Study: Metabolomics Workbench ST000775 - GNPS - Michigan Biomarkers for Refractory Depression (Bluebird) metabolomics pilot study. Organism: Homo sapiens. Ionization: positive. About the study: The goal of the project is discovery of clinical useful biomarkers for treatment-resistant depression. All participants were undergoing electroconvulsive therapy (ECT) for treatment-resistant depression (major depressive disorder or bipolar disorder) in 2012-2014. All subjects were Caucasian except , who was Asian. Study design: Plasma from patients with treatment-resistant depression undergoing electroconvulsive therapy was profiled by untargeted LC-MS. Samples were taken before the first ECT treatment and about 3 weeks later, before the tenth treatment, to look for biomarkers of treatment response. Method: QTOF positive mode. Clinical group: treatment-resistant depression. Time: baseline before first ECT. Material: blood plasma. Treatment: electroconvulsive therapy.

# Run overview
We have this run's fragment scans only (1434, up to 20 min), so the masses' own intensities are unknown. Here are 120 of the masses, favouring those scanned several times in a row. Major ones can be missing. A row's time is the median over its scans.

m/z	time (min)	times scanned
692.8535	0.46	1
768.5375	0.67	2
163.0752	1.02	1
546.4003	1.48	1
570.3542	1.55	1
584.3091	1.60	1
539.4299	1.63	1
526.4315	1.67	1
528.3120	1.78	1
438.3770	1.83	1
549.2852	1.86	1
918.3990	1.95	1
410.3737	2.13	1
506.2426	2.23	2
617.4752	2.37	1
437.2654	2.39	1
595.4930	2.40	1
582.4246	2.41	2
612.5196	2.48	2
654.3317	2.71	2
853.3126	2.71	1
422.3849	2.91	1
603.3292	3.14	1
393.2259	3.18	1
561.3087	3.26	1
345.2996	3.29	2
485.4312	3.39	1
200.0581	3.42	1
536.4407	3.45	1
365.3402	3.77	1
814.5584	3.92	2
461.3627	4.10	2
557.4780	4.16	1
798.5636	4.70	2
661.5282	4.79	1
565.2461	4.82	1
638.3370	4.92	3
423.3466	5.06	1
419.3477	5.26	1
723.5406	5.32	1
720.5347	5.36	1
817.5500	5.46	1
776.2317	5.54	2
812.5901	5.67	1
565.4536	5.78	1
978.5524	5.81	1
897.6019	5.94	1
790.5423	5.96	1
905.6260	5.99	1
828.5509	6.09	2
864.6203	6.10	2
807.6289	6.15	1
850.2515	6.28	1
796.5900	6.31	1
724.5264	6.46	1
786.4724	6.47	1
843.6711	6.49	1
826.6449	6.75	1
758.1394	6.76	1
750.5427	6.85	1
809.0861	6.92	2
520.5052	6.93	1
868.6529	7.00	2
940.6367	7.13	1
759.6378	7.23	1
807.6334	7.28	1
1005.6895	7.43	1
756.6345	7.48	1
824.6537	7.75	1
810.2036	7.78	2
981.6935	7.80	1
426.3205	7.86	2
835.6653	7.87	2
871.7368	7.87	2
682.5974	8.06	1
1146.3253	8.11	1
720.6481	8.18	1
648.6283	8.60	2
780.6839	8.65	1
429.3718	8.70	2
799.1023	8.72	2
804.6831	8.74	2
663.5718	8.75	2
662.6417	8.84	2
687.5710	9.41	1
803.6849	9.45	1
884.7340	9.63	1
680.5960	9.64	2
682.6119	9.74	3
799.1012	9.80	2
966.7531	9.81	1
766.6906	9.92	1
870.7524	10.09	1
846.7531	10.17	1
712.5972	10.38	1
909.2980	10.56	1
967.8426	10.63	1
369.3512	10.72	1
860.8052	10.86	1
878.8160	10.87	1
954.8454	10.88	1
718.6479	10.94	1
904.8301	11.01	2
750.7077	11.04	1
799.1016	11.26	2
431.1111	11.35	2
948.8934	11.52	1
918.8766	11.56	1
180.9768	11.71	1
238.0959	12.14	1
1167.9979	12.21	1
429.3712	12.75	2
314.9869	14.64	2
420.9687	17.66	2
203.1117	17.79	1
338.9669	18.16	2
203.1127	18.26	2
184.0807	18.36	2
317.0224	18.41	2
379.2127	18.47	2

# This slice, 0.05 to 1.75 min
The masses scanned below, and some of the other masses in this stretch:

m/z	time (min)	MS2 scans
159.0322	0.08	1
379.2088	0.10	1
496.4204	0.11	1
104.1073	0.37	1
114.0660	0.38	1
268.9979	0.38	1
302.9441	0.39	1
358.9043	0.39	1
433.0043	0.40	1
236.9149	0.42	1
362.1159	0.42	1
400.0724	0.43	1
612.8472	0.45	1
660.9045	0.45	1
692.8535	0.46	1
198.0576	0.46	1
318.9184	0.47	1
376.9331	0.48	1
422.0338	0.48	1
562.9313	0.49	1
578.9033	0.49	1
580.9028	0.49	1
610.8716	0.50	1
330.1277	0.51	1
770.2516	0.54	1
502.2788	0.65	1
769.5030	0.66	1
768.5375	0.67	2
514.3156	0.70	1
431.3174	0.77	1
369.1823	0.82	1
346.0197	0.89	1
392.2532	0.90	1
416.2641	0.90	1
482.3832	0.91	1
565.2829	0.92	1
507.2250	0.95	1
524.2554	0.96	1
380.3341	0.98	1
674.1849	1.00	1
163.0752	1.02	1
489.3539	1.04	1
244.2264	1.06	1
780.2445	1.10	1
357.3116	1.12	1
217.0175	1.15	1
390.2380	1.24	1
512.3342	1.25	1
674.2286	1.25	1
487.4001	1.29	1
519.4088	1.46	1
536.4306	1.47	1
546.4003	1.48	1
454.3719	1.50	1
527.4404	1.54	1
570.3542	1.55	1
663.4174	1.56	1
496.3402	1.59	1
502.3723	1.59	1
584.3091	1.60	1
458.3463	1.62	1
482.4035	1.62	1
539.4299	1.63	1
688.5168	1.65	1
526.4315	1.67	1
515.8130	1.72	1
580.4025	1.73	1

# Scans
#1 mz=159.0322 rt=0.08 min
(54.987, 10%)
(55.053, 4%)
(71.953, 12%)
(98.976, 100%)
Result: Likely inorganic or metal-containing ion.

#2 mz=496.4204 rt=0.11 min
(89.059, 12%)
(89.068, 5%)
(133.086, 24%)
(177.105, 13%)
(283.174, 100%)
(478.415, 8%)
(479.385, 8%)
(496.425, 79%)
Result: Ion C26H58NO7+, likely [M+NH4]+ of C26H54O7; structure open. Class: Organooxygen compounds.
Annotated peaks: m/z 283.174 C12H27O7+; m/z 496.425 C26H58NO7+ precursor

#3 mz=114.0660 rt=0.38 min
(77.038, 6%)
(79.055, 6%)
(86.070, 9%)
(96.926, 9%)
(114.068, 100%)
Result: Ion C4H8N3O+, likely [M+H]+ of C4H7N3O; structure open.

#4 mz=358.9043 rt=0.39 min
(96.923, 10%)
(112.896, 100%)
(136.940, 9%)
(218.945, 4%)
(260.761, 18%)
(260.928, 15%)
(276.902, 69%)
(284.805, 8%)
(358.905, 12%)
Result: Likely inorganic or metal-containing ion.

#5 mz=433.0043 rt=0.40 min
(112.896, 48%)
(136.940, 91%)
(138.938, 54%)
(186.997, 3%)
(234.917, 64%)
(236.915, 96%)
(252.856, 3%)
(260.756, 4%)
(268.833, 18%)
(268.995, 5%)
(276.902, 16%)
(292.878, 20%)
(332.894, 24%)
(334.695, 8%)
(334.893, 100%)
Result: Likely inorganic or metal-containing ion.

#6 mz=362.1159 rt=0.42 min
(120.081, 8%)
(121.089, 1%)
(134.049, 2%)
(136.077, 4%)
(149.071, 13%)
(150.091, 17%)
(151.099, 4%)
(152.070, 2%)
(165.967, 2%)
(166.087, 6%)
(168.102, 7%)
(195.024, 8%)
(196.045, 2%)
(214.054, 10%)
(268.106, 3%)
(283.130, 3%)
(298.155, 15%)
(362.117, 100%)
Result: Omeprazole sulfone, COc1ccc2nc(S(=O)(=O)Cc3ncc(C)c(OC)c3C)[nH]c2c1; C17H19N3O4S, [M+H]+. No standard was run. Class: Benzimidazoles.
Possible structures for C17H19N3O4S [M+H]+ (probability): Omeprazole sulfone, COc1ccc2nc(S(=O)(=O)Cc3ncc(C)c(OC)c3C)[nH]c2c1 (0.93); something else (0.07)
Annotated peaks: m/z 120.081 C8H10N+; m/z 136.077 C8H10NO+; m/z 149.071 C8H9N2O+; m/z 150.091 C9H12NO+; m/z 151.099 C9H13NO+•; m/z 152.070 C8H10NO2+; m/z 166.087 C9H12NO2+; m/z 168.102 C9H14NO2+; m/z 214.054 C9H12NO3S+; m/z 298.155 C17H20N3O2+; m/z 362.117 C17H20N3O4S+ precursor

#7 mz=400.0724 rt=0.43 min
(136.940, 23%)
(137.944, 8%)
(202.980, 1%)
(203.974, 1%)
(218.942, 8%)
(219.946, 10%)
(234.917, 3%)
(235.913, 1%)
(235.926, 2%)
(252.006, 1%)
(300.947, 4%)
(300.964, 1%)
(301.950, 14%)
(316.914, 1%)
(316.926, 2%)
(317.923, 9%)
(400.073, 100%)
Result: Appears at about the same time as scan 6, and the two masses fit one molecule, C17H19N3O4S, as [M+H]+ there and [M+K]+ here. So this ion is probably C17H19KN3O4S+.

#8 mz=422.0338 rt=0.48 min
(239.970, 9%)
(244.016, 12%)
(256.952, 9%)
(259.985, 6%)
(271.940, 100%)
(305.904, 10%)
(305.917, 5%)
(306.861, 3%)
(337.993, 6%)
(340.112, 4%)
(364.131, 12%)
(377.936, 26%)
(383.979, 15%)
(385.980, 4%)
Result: Likely inorganic or metal-containing ion.

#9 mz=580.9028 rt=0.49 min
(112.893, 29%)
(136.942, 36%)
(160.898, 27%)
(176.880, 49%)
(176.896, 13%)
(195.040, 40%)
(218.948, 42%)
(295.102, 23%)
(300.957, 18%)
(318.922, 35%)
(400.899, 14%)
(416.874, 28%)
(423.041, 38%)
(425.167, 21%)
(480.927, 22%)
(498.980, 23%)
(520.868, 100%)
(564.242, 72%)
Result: Likely inorganic or metal-containing ion.

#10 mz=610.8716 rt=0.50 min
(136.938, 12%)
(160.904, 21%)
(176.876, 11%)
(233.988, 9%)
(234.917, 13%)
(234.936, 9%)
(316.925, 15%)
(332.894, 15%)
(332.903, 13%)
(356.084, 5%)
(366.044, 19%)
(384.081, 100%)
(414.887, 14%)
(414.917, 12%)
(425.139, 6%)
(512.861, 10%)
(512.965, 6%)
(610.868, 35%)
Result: Likely inorganic or metal-containing ion.

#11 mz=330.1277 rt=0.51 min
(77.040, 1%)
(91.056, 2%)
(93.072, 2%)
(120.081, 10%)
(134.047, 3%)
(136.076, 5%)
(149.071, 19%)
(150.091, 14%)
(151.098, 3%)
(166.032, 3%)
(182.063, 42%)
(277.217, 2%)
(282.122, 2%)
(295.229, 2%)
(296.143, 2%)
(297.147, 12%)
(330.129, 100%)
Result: Level 2: Ufiprazole | C17H19N3O2S | [M+H]+ | c1cc2[nH]c(SCc3ncc(C)c(OC)c3C)nc2cc1OC. Class: Organoheterocyclic compounds / Benzimidazoles.
Annotated peaks: m/z 120.081 C8H10N+; m/z 136.076 C8H10NO+; m/z 149.071 C8H9N2O+; m/z 150.091 C9H12NO+; m/z 166.032 C8H8NOS+; m/z 182.063 C9H12NOS+; m/z 297.147 C17H19N3O2+•; m/z 330.129 C17H20N3O2S+ precursor

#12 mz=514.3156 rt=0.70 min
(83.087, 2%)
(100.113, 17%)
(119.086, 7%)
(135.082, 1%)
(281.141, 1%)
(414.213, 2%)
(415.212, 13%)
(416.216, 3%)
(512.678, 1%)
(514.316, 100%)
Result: Fragments with one fitting formula: 135.082 C9H11O+, 119.086 C9H11+, 100.113 C6H14N+.

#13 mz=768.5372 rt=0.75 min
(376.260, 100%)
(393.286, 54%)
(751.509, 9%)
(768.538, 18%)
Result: Tentative composition C42H70N7O6+. This ion alone may not settle the call.
Annotated peaks: m/z 376.260 C21H34N3O3+; m/z 393.286 C21H37N4O3+; m/z 751.509 C42H67N6O6+; m/z 768.538 C42H70N7O6+ precursor

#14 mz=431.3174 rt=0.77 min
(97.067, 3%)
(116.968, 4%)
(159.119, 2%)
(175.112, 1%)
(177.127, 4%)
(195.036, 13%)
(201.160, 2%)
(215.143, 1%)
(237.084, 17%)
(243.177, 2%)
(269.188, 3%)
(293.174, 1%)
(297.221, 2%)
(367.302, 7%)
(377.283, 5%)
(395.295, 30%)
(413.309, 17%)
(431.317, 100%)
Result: Tentative composition C27H43O4+. This scan alone may not settle the call.

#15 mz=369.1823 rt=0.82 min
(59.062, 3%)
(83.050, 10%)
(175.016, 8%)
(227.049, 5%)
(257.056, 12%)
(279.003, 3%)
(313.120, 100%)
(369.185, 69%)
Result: Neutral losses: C4H8 to 313.120. Fragments with one fitting formula: 83.050 C5H7O+. Formula candidates: C21H25N2O4+ 0.10.

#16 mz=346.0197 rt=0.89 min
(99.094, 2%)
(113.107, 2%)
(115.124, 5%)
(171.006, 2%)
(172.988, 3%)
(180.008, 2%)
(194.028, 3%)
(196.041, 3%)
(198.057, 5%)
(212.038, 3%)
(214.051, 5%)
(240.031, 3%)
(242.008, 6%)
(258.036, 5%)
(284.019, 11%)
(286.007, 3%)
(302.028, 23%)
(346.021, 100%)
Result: Likely metal adduct ion.

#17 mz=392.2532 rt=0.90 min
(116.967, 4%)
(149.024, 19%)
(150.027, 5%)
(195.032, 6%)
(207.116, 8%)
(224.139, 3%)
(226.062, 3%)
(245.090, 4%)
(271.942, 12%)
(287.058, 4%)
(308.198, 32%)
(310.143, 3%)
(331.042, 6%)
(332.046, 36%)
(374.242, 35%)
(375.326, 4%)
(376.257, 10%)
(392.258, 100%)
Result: Ion formula C21H34N3O4+; adduct and structure open. This scan alone may not settle the call.

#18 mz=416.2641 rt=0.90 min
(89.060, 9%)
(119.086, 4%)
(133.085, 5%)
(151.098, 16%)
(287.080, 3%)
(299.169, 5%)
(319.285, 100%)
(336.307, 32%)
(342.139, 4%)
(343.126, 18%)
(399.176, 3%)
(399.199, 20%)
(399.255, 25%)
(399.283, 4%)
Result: Neutral losses: SO3 to 336.307. Fragments with one fitting formula: 89.060 C4H9O2+.

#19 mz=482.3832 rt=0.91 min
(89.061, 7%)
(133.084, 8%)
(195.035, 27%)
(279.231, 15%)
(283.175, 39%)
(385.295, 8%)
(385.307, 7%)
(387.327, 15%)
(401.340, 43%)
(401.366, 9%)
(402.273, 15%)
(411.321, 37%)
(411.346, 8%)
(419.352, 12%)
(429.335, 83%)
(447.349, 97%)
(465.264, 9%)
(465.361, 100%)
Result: Neutral losses: H2O + NH3 to 447.349. Formula candidates: C28H52NO5+ 0.85. The first would be C28H48O5 as [M+NH4]+. Assuming C28H52NO5+: assigned ions: 465.361 C28H49O5+, 447.349 C28H47O4+, 429.335 C28H45O3+, 419.352 C27H47O3+, 411.346 C25H47O4+, 387.327 C26H43O2+, 385.295 C22H41O5+.

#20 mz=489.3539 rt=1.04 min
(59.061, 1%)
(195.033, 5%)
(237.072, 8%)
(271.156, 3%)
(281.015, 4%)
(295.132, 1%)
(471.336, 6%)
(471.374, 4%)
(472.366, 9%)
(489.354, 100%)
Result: Tentative composition C28H50NaO5+. This ion alone may not settle the call.

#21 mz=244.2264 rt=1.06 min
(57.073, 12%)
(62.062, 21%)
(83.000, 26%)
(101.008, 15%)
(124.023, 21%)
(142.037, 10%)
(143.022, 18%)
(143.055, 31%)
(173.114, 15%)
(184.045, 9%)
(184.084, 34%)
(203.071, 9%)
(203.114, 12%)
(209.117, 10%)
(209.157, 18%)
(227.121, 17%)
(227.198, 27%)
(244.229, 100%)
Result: Fragments are those of a N-acylethanolamine. Mass fits NAE 12:0, C14H29NO2, as [M+H]+.

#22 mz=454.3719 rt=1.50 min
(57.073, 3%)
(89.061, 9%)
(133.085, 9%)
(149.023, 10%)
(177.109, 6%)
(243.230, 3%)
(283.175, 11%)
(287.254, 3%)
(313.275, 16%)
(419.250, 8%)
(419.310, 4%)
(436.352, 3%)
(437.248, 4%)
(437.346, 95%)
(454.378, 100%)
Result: Tentative composition C23H52NO7+. This scan alone may not settle the call.
Possible structures for C23H48O7 [M+NH4]+ (probability): CCCCCCCCCCCOCCOCCOCCOCCOCCOCCO (0.19); something else (0.81)
Annotated peaks: m/z 89.061 C4H9O2+; m/z 283.175 C12H27O7+; m/z 437.346 C23H49O7+; m/z 454.378 C23H52NO7+ precursor

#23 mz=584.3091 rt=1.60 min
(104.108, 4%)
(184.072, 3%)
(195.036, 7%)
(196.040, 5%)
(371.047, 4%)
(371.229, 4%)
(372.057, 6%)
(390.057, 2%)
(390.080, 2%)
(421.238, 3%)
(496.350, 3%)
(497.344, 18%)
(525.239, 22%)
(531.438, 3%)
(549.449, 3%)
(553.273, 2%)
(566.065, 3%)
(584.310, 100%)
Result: Neutral losses: C3H9N to 525.239. Fragments with one fitting formula: 104.108 C5H14NO+. Possible markers: 104.108 (choline).

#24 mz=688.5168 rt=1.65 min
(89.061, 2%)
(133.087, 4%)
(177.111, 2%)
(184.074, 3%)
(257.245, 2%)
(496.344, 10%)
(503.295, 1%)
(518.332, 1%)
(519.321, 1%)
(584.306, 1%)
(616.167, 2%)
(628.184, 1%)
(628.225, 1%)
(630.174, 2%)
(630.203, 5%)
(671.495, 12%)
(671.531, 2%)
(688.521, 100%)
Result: Neutral losses: NH3 to 671.495. Fragments with one fitting formula: 133.087 C6H13O3+. Possible markers: 133.087 (polyethylene glycol unit).

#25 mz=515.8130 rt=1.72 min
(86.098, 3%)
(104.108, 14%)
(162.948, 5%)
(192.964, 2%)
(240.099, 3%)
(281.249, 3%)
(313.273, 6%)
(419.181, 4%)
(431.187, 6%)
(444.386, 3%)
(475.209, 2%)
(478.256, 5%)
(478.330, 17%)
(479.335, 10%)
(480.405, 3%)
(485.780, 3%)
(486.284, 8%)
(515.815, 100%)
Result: Fragments with one fitting formula: 104.108 C5H14NO+. Possible markers: 104.108 (choline).

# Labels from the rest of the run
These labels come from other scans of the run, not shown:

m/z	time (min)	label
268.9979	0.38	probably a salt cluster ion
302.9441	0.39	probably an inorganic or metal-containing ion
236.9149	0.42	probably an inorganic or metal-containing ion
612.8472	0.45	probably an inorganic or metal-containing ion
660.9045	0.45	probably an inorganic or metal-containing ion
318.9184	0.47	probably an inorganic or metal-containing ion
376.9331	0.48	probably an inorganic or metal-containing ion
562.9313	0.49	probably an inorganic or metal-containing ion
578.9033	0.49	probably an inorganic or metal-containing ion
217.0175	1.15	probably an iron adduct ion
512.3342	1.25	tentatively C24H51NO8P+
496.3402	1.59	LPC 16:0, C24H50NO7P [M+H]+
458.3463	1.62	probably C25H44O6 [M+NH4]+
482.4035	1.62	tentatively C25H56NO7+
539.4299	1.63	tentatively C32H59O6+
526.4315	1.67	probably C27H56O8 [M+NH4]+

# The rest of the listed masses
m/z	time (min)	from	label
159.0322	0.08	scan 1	probably an inorganic or metal-containing ion
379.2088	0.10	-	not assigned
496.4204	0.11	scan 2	probably C26H54O7 [M+NH4]+
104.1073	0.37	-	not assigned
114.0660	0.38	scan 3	probably C4H7N3O [M+H]+
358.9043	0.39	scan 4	probably an inorganic or metal-containing ion
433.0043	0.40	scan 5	probably an inorganic or metal-containing ion
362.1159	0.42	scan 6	Omeprazole sulfone, C17H19N3O4S [M+H]+
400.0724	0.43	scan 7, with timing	probably [M+K]+ of the molecule that gives 362.1159 (Omeprazole sulfone)
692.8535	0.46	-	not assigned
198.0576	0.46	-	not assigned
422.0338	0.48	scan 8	probably an inorganic or metal-containing ion
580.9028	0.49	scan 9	probably an inorganic or metal-containing ion
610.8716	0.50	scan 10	probably an inorganic or metal-containing ion
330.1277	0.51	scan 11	putatively Ufiprazole, C17H19N3O2S [M+H]+
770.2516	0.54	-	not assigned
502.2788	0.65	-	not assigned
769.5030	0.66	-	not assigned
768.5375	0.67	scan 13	tentatively C42H70N7O6+
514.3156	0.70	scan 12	not assigned
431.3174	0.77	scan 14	tentatively C27H43O4+
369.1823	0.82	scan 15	not assigned
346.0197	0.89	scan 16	probably a metal adduct ion
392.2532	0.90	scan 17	probably C21H34N3O4+
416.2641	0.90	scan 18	not assigned
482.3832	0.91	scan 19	not assigned
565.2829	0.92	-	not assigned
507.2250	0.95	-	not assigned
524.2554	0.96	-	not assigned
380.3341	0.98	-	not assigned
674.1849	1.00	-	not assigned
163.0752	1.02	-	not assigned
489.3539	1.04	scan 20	tentatively C28H50NaO5+
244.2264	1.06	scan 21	NAE 12:0, C14H29NO2 [M+H]+
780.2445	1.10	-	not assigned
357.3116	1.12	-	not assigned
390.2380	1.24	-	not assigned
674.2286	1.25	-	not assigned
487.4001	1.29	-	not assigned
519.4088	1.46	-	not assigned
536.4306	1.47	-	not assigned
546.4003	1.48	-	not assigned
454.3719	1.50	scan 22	tentatively C23H52NO7+
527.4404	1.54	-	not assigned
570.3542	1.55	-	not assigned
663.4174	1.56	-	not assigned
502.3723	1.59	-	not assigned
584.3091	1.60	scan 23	not assigned
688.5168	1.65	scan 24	not assigned
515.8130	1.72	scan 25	not assigned
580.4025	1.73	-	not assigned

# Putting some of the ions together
- At 0.42 min, 2 masses probably come from one molecule, Omeprazole sulfone (C17H19N3O4S): 362.1159 [M+H]+ and 400.0724 [M+K]+.